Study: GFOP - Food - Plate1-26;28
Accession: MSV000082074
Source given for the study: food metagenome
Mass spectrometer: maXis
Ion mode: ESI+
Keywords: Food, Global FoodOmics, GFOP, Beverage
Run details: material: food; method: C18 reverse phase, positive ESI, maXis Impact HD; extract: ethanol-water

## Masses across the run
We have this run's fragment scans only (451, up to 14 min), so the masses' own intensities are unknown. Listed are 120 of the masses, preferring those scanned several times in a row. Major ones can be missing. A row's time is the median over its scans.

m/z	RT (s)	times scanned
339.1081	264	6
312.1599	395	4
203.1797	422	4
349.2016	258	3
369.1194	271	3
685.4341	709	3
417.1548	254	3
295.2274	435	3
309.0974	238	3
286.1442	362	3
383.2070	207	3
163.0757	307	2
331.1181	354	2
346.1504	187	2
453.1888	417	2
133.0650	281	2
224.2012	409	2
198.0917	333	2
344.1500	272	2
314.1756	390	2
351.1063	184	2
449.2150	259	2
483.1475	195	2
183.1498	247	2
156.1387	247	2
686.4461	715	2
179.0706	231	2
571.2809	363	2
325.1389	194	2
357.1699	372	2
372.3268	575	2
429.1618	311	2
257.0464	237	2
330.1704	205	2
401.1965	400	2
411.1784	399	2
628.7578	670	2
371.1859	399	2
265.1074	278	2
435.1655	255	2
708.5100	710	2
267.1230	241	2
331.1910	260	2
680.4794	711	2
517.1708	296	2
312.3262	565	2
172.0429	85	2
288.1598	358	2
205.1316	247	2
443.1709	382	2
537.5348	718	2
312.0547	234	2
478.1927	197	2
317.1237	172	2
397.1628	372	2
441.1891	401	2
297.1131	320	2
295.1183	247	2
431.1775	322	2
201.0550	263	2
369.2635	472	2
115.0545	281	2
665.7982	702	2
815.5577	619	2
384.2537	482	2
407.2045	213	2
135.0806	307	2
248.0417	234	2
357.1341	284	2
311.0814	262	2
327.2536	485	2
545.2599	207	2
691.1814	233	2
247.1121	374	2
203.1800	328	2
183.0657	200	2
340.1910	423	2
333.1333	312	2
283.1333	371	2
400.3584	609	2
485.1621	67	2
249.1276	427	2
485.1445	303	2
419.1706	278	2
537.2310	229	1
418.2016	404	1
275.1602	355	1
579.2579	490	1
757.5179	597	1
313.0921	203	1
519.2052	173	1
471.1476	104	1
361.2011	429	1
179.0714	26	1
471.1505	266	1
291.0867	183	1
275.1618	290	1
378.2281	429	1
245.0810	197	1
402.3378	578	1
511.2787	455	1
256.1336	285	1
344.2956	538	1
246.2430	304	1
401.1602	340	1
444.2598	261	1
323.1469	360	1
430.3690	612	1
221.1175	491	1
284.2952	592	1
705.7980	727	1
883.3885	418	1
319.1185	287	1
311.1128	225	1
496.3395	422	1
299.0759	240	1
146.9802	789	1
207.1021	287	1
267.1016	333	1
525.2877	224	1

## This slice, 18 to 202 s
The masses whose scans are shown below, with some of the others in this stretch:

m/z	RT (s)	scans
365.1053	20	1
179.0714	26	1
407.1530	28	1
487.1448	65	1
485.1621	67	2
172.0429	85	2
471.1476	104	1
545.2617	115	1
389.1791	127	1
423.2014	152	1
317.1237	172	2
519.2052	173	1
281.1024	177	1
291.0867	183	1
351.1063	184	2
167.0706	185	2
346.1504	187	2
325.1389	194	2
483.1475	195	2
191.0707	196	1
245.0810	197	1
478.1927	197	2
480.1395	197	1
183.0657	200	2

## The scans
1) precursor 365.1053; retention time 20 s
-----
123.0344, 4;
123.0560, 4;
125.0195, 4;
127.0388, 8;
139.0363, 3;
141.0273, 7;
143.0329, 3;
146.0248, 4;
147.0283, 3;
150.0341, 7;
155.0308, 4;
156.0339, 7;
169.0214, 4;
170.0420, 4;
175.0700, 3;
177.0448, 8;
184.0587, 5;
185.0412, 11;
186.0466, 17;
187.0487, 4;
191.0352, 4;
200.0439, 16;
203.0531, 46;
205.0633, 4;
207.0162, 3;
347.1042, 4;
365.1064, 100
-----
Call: The ion is C12H22NaO11+. A better scan would help confirm this. Confidence 0.94.
Peak formulas, by exact mass: 365.1064 precursor; 203.0531 C6H12NaO6+ (loss of C6H10O5); 191.0352 C10H7O4+; 155.0308 C5H8NaO4+; 147.0283 C5H7O5+; 139.0363 C5H8NaO3+; 127.0388 C6H7O3+

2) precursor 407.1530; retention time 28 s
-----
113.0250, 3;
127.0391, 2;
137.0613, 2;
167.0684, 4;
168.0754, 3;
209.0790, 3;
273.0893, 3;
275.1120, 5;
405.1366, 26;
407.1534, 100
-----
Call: Best ion formula, uncertain: C15H28NaO11+. Another ion of the same compound would help confirm this.

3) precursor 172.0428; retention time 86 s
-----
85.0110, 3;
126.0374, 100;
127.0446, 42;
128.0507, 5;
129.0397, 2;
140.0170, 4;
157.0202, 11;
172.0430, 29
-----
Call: Ion C7H10NO2S+, likely [M+H]+ of C7H9NO2S; structure open. Confidence 0.97.
Peak formulas, by exact mass: 172.0430 precursor; 157.0202 C6H7NO2S+•; 126.0374 C6H8NS+ (loss of CH2O2)

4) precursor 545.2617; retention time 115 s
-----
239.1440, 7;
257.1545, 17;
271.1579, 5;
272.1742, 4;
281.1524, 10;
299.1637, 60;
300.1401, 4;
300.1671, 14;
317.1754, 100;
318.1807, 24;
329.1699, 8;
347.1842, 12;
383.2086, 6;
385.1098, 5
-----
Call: Ion C26H41O12+, likely [M+H]+ of C26H40O12; structure open. Confidence 0.97.
Peak formulas, by exact mass: 317.1754 C19H25O4+; 257.1545 C17H21O2+; 239.1440 C17H19O+

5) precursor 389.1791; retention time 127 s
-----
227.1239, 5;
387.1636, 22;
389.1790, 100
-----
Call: Best ion formula, uncertain: C16H30NaO9+. Another ion of the same compound would help confirm this.

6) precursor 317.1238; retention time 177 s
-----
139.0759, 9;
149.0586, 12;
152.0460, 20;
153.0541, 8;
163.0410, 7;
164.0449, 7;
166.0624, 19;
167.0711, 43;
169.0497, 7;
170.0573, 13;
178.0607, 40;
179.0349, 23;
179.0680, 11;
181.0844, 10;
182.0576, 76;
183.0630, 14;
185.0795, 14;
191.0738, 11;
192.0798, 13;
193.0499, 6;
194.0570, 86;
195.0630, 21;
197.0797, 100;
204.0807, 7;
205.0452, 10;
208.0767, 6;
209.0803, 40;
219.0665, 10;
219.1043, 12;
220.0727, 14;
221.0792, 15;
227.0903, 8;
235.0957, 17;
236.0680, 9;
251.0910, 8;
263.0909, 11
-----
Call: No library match. Formula: undetermined. Fragments with one fitting formula: 169.0497 C8H9O4+, 167.0711 C9H11O3+, 152.0460 C6H6N3O2+, 139.0759 C8H11O2+.

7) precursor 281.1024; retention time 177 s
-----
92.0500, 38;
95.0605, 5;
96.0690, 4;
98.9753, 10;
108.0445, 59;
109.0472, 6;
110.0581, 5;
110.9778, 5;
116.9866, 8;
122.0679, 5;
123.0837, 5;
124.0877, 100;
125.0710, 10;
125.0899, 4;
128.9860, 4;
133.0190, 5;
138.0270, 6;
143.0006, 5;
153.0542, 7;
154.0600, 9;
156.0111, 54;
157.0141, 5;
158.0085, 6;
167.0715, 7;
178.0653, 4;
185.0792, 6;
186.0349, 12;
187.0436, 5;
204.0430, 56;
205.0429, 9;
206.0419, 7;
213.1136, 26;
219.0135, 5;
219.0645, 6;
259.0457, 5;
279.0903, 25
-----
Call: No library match. Formula: undetermined. Fragments with one fitting formula: 125.0710 C6H9N2O+, 108.0445 C6H6NO+, 92.0500 C6H6N+.

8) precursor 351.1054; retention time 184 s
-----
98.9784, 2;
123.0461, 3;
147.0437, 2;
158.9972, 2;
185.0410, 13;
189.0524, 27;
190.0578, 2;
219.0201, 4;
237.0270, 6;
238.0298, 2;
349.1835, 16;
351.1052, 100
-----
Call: Best ion formula, uncertain: C15H20NaO8+. A better scan would help confirm this.

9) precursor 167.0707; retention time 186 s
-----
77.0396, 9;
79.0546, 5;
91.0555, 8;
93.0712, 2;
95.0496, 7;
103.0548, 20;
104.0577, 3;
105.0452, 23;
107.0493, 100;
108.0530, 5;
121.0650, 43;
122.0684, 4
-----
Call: Ion C9H11O3+, likely [M+H]+ of C9H10O3; structure open. Confidence 0.92.
Structure candidates for C9H10O3 [M+H]+, most likely first: 3-(4-hydroxyphenyl)propionic acid, O=C(O)CCc1ccc(O)cc1, p=15%; 3-(2-hydroxyphenyl)propanoate, O=C(O)CCc1ccccc1O, p=14%; methyl 4-hydroxyphenylacetate, COC(=O)Cc1ccc(O)cc1, p=3%; none of these, p=68%
Peak formulas, by exact mass: 121.0650 C8H9O+ (loss of CH2O2); 107.0493 C7H7O+ (loss of C2H4O2); 103.0548 C8H7+ (loss of CH2O2 + H2O); 95.0496 C6H7O+ (loss of C3H4O2); 79.0546 C6H7+ (loss of C3H4O3); 77.0396 C6H5+ (loss of C3H6O3)

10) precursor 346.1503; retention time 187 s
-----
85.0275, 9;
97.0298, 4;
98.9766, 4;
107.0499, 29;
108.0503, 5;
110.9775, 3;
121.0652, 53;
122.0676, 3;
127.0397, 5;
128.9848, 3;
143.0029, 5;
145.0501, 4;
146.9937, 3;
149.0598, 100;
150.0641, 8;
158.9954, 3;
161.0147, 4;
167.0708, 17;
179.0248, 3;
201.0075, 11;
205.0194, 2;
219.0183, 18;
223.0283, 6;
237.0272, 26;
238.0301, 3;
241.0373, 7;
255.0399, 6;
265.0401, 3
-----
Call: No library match. Candidate ion formulas, none certain: C15H24NO8+ 0.26. Fragments with one fitting formula: 167.0708 C9H11O3+, 121.0652 C8H9O+.

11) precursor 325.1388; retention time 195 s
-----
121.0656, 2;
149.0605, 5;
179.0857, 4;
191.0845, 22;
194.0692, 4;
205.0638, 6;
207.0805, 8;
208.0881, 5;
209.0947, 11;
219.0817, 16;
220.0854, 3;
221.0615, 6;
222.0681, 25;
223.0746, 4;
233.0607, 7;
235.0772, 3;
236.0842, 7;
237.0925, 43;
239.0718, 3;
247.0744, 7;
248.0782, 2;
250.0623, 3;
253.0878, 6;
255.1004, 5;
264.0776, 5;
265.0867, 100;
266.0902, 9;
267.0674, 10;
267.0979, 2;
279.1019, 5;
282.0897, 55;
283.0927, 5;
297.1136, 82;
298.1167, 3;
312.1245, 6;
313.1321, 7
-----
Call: Probably not a sample metabolite as such: calcium adduct ion, CaC15H27NO2S+. Confidence 0.53.

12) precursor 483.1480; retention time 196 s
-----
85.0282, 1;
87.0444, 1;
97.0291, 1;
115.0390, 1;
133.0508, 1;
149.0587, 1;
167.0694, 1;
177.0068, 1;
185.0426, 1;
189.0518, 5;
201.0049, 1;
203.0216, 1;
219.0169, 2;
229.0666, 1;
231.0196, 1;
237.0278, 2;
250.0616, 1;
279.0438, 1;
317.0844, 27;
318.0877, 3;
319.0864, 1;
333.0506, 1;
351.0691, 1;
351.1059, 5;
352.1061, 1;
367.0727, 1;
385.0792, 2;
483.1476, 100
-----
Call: Ion C20H28NaO12+, likely [M+Na]+ of C20H28O12; structure open. Confidence 0.94.
Structure candidates for C20H28O12 [M+Na]+, most likely first: Apiopaeonoside, COc1ccc(C(C)=O)c(OC2OC(COC3OCC(O)(CO)C3O)C(O)C(O)C2O)c1, p=11%; Paeonolide, COc1ccc(C(C)=O)c(OC2OC(COC3OCC(O)C(O)C3O)C(O)C(O)C2O)c1, p=4%; none of these, p=85%
Peak formulas, by exact mass: 483.1476 precursor; 351.1059 C15H20NaO8+ (loss of C5H8O4); 317.0844 C11H18NaO9+ (loss of C9H10O3); 189.0518 C9H10NaO3+; 115.0390 C5H7O3+; 97.0291 C5H5O2+; 87.0444 C4H7O2+

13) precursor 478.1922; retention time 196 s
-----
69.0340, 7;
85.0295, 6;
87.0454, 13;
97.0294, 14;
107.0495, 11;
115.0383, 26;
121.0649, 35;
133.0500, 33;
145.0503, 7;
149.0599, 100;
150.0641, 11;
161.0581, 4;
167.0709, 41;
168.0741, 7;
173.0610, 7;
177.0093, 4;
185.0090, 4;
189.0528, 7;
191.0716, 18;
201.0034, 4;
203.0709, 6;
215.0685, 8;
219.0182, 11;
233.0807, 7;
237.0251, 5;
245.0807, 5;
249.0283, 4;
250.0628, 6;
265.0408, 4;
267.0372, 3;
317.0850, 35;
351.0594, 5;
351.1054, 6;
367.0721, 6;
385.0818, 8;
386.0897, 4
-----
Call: Comes out with scan 12, and the two masses fit one molecule, C20H28O12, as [M+Na]+ there and [M+NH4]+ here. That would make the ion C20H32NO12+.
Structure candidates for C20H28O12 [M+NH4]+, most likely first: O=C(O)CCc1ccccc1OC1OC(COC2OCC(O)(CO)C2O)C(O)C(O)C1O, p=12%; none of these, p=88%
Peak formulas, by exact mass: 245.0807 C14H13O4+; 237.0251 C7H9O9+; 233.0807 C13H13O4+; 203.0709 C12H11O3+; 191.0716 C11H11O3+; 167.0709 C9H11O3+; 149.0599 C9H9O2+; 145.0503 C6H9O4+; 133.0500 C5H9O4+; 121.0649 C8H9O+; 115.0383 C5H7O3+; 107.0495 C7H7O+; 97.0294 C5H5O2+; 85.0295 C4H5O2+; 69.0340 C4H5O+

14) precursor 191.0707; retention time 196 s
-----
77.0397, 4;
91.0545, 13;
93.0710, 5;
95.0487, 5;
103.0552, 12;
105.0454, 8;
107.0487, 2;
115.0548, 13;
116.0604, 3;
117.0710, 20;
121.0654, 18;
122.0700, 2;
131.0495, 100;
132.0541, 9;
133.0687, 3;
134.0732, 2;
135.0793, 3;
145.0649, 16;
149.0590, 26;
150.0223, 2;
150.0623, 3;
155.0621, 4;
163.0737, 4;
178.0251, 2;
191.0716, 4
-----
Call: Best ion formula, uncertain: C11H11O3+. Possibly formed in the source. Confidence 0.80.
Peak formulas, by exact mass: 191.0716 precursor; 149.0590 C9H9O2+ (loss of C2H2O); 145.0649 C10H9O+ (loss of CH2O2); 131.0495 C9H7O+ (loss of C2H4O2); 121.0654 C8H9O+ (loss of C3H2O2); 117.0710 C9H9+ (loss of C2H2O3); 115.0548 C9H7+ (loss of C2H4O3); 103.0552 C8H7+ (loss of C3H4O3); 95.0487 C6H7O+ (loss of C5H4O2); 93.0710 C7H9+ (loss of C4H2O3); 91.0545 C7H7+ (loss of C4H4O3); 77.0397 C6H5+ (loss of C5H6O3)

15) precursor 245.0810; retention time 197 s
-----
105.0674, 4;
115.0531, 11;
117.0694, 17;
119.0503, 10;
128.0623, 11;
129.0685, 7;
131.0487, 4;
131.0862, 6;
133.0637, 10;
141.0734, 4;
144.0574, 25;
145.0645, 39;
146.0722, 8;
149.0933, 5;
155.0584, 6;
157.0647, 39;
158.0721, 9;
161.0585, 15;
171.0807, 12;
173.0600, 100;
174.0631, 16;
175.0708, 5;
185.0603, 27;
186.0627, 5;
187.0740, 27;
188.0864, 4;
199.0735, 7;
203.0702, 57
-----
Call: The ion is C14H13O4+. Confidence 0.99.
Peak formulas, by exact mass: 203.0702 C12H11O3+ (loss of C2H2O); 185.0603 C12H9O2+ (loss of C2H4O2); 173.0600 C11H9O2+ (loss of C3H4O2); 171.0807 C12H11O+ (loss of C2H2O3); 157.0647 C11H9O+ (loss of C3H4O3); 145.0645 C10H9O+ (loss of C4H4O3); 144.0574 C10H8O+•; 131.0862 C10H11+ (loss of C4H2O4); 128.0623 C10H8+•; 119.0503 C8H7O+ (loss of C6H6O3); 117.0694 C9H9+ (loss of C5H4O4)

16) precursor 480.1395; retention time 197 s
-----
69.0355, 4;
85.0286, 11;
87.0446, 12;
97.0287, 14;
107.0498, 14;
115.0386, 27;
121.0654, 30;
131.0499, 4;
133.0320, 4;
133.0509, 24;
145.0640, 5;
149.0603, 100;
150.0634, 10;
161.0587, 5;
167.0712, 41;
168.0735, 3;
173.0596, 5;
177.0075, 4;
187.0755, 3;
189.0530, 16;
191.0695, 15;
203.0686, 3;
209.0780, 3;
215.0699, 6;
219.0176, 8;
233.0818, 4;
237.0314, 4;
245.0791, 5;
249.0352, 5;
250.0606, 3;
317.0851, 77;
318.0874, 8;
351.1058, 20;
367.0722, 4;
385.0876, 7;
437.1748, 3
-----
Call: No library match. Formula: undetermined. Fragments with one fitting formula: 133.0509 C6H5N4+, 121.0654 C8H9O+, 107.0498 C7H7O+, 97.0287 C5H5O2+, 87.0446 C4H7O2+, 85.0286 C4H5O2+.

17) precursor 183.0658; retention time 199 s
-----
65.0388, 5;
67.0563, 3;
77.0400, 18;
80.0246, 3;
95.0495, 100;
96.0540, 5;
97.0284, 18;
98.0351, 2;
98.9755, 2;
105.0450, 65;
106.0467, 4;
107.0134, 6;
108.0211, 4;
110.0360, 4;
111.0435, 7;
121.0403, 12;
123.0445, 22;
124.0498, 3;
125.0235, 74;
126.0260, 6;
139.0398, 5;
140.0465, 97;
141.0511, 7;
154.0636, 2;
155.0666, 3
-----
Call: Tentatively Syringaldehyde, COc1cc(C=O)cc(OC)c1O or a related isomer (C9H10O4, [M+H]+). Confidence 0.62.
Structure candidates for C9H10O4 [M+H]+, most likely first: Syringaldehyde, COc1cc(C=O)cc(OC)c1O, p=38%; none of these, p=62%
Peak formulas, by exact mass: 140.0465 C7H8O3+•; 139.0398 C7H7O3+ (loss of C2H4O); 125.0235 C6H5O3+ (loss of C3H6O); 123.0445 C7H7O2+ (loss of C2H4O2); 111.0435 C6H7O2+ (loss of C3H4O2); 97.0284 C5H5O2+ (loss of C4H6O2); 95.0495 C6H7O+ (loss of C3H4O3); 65.0388 C5H5+ (loss of C4H6O4)

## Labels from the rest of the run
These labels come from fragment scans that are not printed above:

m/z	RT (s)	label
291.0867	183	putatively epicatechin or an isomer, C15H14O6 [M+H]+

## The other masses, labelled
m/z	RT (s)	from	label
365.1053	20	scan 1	probably C12H22NaO11+
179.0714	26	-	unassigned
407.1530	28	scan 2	tentatively C15H28NaO11+
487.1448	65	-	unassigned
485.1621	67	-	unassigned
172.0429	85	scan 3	probably C7H9NO2S [M+H]+
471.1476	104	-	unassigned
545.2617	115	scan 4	probably C26H40O12 [M+H]+
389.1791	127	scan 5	tentatively C16H30NaO9+
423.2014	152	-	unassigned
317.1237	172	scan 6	unassigned
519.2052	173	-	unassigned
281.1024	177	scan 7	unassigned
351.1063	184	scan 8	tentatively C15H20NaO8+
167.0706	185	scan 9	probably C9H10O3 [M+H]+
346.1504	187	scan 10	unassigned
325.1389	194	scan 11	probably a calcium adduct ion
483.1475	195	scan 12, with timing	probably [M+Na]+ of the molecule that gives 478.1927 (C20H28O12)
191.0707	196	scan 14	tentatively C11H11O3+
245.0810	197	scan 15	C14H13O4+
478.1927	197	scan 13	probably C20H28O12 [M+NH4]+
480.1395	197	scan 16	unassigned
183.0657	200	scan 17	tentatively Syringaldehyde or an isomer, C9H10O4 [M+H]+

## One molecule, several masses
- At 197 s, 2 masses probably come from one molecule, C20H28O12: 478.1927 [M+NH4]+ and 483.1475 [M+Na]+.